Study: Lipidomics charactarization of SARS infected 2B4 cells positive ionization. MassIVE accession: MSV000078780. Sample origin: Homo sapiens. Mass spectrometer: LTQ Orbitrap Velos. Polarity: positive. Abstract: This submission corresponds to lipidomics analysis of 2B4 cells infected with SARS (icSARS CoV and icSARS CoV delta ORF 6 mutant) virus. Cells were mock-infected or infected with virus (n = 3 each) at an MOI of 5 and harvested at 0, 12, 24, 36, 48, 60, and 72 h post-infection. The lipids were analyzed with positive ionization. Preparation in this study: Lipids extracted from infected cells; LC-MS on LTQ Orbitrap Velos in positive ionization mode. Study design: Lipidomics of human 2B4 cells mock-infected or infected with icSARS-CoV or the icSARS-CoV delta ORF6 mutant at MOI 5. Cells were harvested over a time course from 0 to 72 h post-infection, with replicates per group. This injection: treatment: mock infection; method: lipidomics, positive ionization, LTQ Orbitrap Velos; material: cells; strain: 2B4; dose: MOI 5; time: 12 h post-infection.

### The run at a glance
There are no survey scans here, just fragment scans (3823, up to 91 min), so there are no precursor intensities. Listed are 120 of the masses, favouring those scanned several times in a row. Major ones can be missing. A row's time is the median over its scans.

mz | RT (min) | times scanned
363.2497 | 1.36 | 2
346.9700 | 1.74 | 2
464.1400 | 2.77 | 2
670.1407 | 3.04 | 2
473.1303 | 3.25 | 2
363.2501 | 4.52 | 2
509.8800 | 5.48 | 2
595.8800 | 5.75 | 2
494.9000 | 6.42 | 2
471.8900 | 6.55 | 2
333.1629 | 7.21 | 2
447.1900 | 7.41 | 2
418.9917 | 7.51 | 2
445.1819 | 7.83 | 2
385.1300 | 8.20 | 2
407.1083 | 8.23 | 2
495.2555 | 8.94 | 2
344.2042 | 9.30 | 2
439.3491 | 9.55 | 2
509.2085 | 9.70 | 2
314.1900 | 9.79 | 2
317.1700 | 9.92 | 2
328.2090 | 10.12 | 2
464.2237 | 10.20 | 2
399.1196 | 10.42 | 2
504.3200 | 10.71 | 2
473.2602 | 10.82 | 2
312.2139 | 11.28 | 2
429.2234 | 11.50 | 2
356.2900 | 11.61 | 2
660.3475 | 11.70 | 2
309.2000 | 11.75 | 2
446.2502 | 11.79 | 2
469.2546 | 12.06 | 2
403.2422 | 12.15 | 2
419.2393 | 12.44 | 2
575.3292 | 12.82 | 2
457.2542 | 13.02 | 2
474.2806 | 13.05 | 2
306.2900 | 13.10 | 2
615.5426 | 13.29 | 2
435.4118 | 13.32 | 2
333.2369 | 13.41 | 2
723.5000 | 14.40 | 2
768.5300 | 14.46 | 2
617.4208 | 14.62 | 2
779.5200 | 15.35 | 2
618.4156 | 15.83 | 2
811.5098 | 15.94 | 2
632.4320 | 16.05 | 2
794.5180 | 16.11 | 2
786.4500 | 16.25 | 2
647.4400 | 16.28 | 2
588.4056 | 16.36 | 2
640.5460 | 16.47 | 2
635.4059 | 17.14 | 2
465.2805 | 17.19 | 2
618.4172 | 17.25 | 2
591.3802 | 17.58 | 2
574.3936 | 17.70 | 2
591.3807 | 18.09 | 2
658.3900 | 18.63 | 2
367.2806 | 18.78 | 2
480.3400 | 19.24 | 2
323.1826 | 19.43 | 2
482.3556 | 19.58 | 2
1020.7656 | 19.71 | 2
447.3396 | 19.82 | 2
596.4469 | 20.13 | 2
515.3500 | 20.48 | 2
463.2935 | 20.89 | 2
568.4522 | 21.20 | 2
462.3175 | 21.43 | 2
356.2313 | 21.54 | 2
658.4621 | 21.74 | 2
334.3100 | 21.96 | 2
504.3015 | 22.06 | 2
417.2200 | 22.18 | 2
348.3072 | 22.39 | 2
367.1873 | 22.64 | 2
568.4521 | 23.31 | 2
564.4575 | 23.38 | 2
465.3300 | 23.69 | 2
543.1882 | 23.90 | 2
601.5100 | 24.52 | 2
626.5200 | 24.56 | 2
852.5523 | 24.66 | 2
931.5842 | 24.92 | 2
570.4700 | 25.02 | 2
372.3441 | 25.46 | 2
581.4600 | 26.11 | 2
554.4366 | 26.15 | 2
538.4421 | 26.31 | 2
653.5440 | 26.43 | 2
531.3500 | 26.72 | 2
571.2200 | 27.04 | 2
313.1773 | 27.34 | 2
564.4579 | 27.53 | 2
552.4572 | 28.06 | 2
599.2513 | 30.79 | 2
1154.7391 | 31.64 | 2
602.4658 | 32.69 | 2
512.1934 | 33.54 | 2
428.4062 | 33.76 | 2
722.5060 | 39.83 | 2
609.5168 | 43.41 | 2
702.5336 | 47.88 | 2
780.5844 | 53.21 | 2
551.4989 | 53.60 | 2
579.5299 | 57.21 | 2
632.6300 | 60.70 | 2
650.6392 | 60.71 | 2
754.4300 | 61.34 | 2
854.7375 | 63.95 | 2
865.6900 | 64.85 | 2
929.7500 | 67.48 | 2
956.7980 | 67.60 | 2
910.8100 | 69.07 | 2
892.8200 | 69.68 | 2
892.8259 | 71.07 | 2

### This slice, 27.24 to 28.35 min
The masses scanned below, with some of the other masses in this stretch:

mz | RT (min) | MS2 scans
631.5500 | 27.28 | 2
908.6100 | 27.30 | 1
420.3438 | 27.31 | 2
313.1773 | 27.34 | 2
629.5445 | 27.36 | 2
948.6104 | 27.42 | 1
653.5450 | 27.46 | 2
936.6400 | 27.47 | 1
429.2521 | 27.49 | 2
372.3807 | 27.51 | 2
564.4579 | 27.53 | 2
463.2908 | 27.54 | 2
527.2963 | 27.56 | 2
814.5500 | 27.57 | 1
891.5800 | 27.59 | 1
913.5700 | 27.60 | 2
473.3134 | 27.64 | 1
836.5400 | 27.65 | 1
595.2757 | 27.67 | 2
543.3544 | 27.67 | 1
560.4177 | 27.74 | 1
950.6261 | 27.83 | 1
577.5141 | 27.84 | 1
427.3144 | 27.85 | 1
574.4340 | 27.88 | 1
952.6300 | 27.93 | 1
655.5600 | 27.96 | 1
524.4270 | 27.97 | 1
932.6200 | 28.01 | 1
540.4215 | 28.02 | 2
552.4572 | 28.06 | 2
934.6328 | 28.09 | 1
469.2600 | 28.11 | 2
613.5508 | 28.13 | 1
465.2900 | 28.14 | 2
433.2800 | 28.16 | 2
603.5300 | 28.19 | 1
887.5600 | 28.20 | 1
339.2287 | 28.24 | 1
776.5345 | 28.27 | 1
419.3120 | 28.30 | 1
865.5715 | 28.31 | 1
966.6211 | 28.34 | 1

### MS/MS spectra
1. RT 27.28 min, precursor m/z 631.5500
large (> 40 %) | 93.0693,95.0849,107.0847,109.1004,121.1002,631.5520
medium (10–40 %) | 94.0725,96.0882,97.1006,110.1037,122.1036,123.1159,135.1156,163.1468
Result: By mass alone: 163.1468 C12H19+, 135.1156 C10H15+, 123.1159 C9H15+, 121.1002 C9H13+, 109.1004 C8H13+, 107.0847 C8H11+, 97.1006 C7H13+, 95.0849 C7H11+, 93.0693 C7H9+. Formula candidates: C43H71N2O+, score 0.11. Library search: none.

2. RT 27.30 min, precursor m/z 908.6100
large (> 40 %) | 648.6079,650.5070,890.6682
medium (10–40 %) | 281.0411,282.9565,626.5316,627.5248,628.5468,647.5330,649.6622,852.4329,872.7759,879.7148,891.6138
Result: Tentative composition C47H91NO13P+. This ion alone may not settle the call.

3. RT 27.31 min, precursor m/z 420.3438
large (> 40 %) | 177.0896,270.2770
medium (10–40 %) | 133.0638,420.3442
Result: Tentative composition C26H46NO3+. Estimated probability 0.79. Class: Benzene and substituted derivatives.
Peak formulas, by exact mass:
- 420.3442 = C26H46NO3+ (precursor)
- 270.2770 = C17H36NO+
- 177.0896 = C11H13O2+
- 133.0638 = C9H9O+

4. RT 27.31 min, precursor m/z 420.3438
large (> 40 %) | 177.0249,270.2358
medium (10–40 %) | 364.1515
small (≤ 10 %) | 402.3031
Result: Tentative composition C26H46NO3+.

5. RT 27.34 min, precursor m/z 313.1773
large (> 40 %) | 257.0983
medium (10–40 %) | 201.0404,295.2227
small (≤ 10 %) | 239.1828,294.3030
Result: Ion formula C20H25O3+; adduct and structure open. This scan alone may not settle the call. Much of the strong signal is not assigned to this ion.

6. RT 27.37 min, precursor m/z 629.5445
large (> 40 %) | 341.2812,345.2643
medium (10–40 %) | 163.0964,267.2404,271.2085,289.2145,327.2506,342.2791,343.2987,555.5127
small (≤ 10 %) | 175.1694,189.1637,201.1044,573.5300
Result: Tentative composition C41H73O4+.

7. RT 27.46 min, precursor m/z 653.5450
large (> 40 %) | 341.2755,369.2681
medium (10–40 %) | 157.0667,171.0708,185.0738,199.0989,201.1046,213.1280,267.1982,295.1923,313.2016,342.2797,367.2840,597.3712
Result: Ion formula C43H73O4+; adduct and structure open. This scan alone may not settle the call. Much of the strong signal is not assigned to this ion.

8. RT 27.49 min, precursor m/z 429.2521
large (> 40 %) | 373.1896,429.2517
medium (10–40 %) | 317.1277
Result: Precursor loses C4H8 to 373.1896. Formula candidates: C16H37N4O9+, score 0.11. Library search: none.

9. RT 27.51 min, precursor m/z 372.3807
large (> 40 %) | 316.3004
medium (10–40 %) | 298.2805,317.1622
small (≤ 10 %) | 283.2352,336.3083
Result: Tentative composition C23H50NO2+. This scan alone may not settle the call. Much of the strong signal is not assigned to this ion.

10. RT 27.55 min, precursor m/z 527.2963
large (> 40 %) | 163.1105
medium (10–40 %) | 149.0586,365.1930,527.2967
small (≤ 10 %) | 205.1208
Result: Tentative composition C31H43O7+. Estimated probability 0.90.
Peak formulas, by exact mass:
- 527.2967 = C31H43O7+ (precursor)
- 365.1930 = C20H29O6+
- 205.1208 = C13H17O2+
- 163.1105 = C11H15O+
- 149.0586 = C9H9O2+

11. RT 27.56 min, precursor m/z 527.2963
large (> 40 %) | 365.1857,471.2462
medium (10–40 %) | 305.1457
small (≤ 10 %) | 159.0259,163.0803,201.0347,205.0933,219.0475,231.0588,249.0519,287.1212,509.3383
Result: Tentative composition C31H43O7+. This scan alone may not settle the call. Much of the strong signal is not assigned to this ion.

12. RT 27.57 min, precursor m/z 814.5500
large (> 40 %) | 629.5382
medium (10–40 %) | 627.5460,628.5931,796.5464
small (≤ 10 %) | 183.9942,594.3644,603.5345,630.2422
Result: Tentatively the lipid PS 36:0 (C42H82NO10P, [M+Na]+). This ion alone may not settle the call. Estimated probability 0.64.
Peak formulas, by exact mass:
- 628.5931 = C40H79NNaO2+

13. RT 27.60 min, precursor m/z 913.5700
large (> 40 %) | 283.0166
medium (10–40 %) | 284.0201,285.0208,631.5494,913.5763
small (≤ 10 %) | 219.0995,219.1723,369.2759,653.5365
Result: Ion C47H87NaO13P+, likely [M+Na]+ of C47H87O13P; structure open. Estimated probability 0.81. Class: Glycerophospholipids.
Peak formulas, by exact mass:
- 913.5763 = C47H87NaO13P+ (precursor)
- 369.2759 = C25H37O2+
- 283.0166 = C6H13NaO9P+
- 219.1723 = C15H23O+
- 219.0995 = C13H15O3+

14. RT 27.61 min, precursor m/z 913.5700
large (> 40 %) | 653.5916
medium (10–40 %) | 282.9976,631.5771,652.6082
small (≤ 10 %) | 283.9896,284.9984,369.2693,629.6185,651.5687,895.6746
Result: Ion C47H87NaO13P+, likely [M+Na]+ of C47H87O13P; structure open. This scan alone may not settle the call. Estimated probability 0.76.
Peak formulas, by exact mass:
- 651.5687 = C44H75O3+
- 631.5771 = C45H75O+

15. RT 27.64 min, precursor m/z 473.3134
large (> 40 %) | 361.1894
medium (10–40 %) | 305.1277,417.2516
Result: Tentative composition C29H46O3P+. Estimated probability 0.72. Class: Benzene and substituted derivatives.
Peak formulas, by exact mass:
- 417.2516 = C25H38O3P+ (loss of C4H8)
- 361.1894 = C21H30O3P+
- 305.1277 = C17H22O3P+

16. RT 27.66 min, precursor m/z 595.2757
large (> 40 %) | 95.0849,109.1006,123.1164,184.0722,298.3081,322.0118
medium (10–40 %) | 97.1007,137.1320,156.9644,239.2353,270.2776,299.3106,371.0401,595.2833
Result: By mass alone: 137.1320 C10H17+, 123.1164 C9H15+, 109.1006 C8H13+, 97.1007 C7H13+, 95.0849 C7H11+. No confident formula. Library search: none.

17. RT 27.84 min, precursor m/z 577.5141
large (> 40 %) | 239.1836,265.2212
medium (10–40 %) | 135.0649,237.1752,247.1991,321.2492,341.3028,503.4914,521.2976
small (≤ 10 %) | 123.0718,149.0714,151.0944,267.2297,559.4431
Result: Tentative composition C37H69O4+. This scan alone may not settle the call.

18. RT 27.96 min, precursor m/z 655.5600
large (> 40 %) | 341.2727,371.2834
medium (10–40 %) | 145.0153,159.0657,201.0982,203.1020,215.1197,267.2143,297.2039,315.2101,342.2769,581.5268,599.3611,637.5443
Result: Ion formula C43H75O4+; adduct and structure open. This scan alone may not settle the call.

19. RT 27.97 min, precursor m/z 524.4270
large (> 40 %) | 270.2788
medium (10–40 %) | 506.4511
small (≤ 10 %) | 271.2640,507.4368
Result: Tentative composition C31H58NO5+. This scan alone may not settle the call.

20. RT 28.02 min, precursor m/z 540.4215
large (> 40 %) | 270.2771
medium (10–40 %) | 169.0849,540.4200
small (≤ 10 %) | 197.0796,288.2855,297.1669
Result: Tentative composition C31H58NO6+. This scan alone may not settle the call. Estimated probability 0.78.
Peak formulas, by exact mass:
- 540.4200 = C31H58NO6+ (precursor)
- 297.1669 = C16H25O5+
- 270.2771 = C17H36NO+
- 197.0796 = C10H13O4+
- 169.0849 = C9H13O3+

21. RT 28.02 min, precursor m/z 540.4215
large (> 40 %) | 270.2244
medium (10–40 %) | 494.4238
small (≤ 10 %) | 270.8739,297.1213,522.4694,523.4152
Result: Tentative composition C31H58NO6+. This scan alone may not settle the call. Much of the strong signal is not assigned to this ion.

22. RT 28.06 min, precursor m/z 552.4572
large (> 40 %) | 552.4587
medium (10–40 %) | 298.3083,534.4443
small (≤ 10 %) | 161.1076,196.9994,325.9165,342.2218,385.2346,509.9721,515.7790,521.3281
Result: Tentative composition C33H62NO5+. This scan alone may not settle the call.

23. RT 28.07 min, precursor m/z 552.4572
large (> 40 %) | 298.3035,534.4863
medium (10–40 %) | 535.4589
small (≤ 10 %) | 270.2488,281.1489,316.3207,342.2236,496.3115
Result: Tentative composition C33H62NO5+. This scan alone may not settle the call.

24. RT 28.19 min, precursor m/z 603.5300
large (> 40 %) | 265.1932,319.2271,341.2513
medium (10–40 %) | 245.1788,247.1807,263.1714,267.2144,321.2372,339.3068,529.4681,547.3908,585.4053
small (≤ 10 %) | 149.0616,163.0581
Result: Ion formula C39H71O4+; adduct and structure open. This scan alone may not settle the call.

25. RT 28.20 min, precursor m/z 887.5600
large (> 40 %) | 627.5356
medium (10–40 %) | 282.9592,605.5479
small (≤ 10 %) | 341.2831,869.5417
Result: Tentative composition C47H84O13P+. This scan alone may not settle the call.

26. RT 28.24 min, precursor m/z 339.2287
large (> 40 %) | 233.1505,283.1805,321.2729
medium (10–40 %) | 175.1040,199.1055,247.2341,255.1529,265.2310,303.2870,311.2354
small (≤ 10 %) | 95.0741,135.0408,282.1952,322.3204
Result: Ion formula C23H31O2+; adduct and structure open. This scan alone may not settle the call. Much of the strong signal is not assigned to this ion.

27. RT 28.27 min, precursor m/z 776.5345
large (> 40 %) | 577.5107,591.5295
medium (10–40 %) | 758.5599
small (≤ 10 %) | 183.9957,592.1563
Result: PS 35:1, C41H78NO10P, [M+H]+; phosphatidylserine by its class-specific fragments. Sum composition; the individual chains are not resolved.
Peak formulas, by exact mass:
- 591.5295 = C38H71O4+

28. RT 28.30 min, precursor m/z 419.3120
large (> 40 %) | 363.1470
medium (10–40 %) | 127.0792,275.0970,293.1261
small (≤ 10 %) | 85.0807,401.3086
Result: Ion formula C26H43O4+; adduct and structure open. This scan alone may not settle the call. Much of the strong signal is not assigned to this ion.

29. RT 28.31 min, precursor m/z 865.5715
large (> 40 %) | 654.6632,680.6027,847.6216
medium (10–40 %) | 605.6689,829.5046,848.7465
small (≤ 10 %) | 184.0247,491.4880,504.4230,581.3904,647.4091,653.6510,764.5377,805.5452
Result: Tentative composition C45H86O13P+. This ion alone may not settle the call. Much of the strong signal is not assigned to this ion.

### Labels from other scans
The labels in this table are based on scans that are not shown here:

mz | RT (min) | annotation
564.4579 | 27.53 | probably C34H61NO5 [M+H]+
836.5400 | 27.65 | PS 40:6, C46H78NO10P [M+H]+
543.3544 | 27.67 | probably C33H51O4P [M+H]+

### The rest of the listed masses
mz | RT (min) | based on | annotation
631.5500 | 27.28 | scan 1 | not assigned
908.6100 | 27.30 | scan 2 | tentatively C47H91NO13P+
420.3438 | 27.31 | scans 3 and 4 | tentatively C26H46NO3+
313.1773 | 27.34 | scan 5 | probably C20H25O3+ (the spectrum may be mixed)
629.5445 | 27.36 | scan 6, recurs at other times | tentatively C41H73O4+ (perhaps background, or a peak's tail)
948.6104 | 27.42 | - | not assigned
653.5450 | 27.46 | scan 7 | probably C43H73O4+ (the spectrum may be mixed)
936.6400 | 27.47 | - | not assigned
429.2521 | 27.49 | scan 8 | not assigned
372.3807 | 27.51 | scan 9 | tentatively C23H50NO2+ (the spectrum may be mixed)
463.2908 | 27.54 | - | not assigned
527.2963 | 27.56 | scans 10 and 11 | tentatively C31H43O7+
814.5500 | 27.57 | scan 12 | tentatively PS 36:0, C42H82NO10P [M+Na]+
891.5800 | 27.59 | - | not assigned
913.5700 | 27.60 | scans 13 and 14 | probably C47H87O13P [M+Na]+
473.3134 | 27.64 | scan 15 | tentatively C29H46O3P+
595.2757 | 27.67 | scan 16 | not assigned
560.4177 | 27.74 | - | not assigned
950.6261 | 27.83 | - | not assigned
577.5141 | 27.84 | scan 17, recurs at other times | tentatively C37H69O4+ (perhaps background, or a peak's tail)
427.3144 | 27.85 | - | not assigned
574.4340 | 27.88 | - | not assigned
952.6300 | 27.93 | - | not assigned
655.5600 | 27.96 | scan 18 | probably C43H75O4+
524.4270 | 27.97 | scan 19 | tentatively C31H58NO5+
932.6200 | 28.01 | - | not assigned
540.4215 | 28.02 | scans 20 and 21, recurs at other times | tentatively C31H58NO6+ (perhaps background, or a peak's tail)
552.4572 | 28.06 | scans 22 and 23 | tentatively C33H62NO5+
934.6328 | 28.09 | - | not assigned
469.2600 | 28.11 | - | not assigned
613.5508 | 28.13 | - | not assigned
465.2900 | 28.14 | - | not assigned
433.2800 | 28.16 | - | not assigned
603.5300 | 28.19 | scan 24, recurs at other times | probably C39H71O4+ (perhaps background, or a peak's tail)
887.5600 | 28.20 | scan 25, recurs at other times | tentatively C47H84O13P+ (perhaps background, or a peak's tail)
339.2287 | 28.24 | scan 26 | probably C23H31O2+ (the spectrum may be mixed)
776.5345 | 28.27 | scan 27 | PS 35:1, C41H78NO10P [M+H]+
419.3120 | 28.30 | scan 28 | probably C26H43O4+ (the spectrum may be mixed)
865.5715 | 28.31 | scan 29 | tentatively C45H86O13P+ (the spectrum may be mixed)
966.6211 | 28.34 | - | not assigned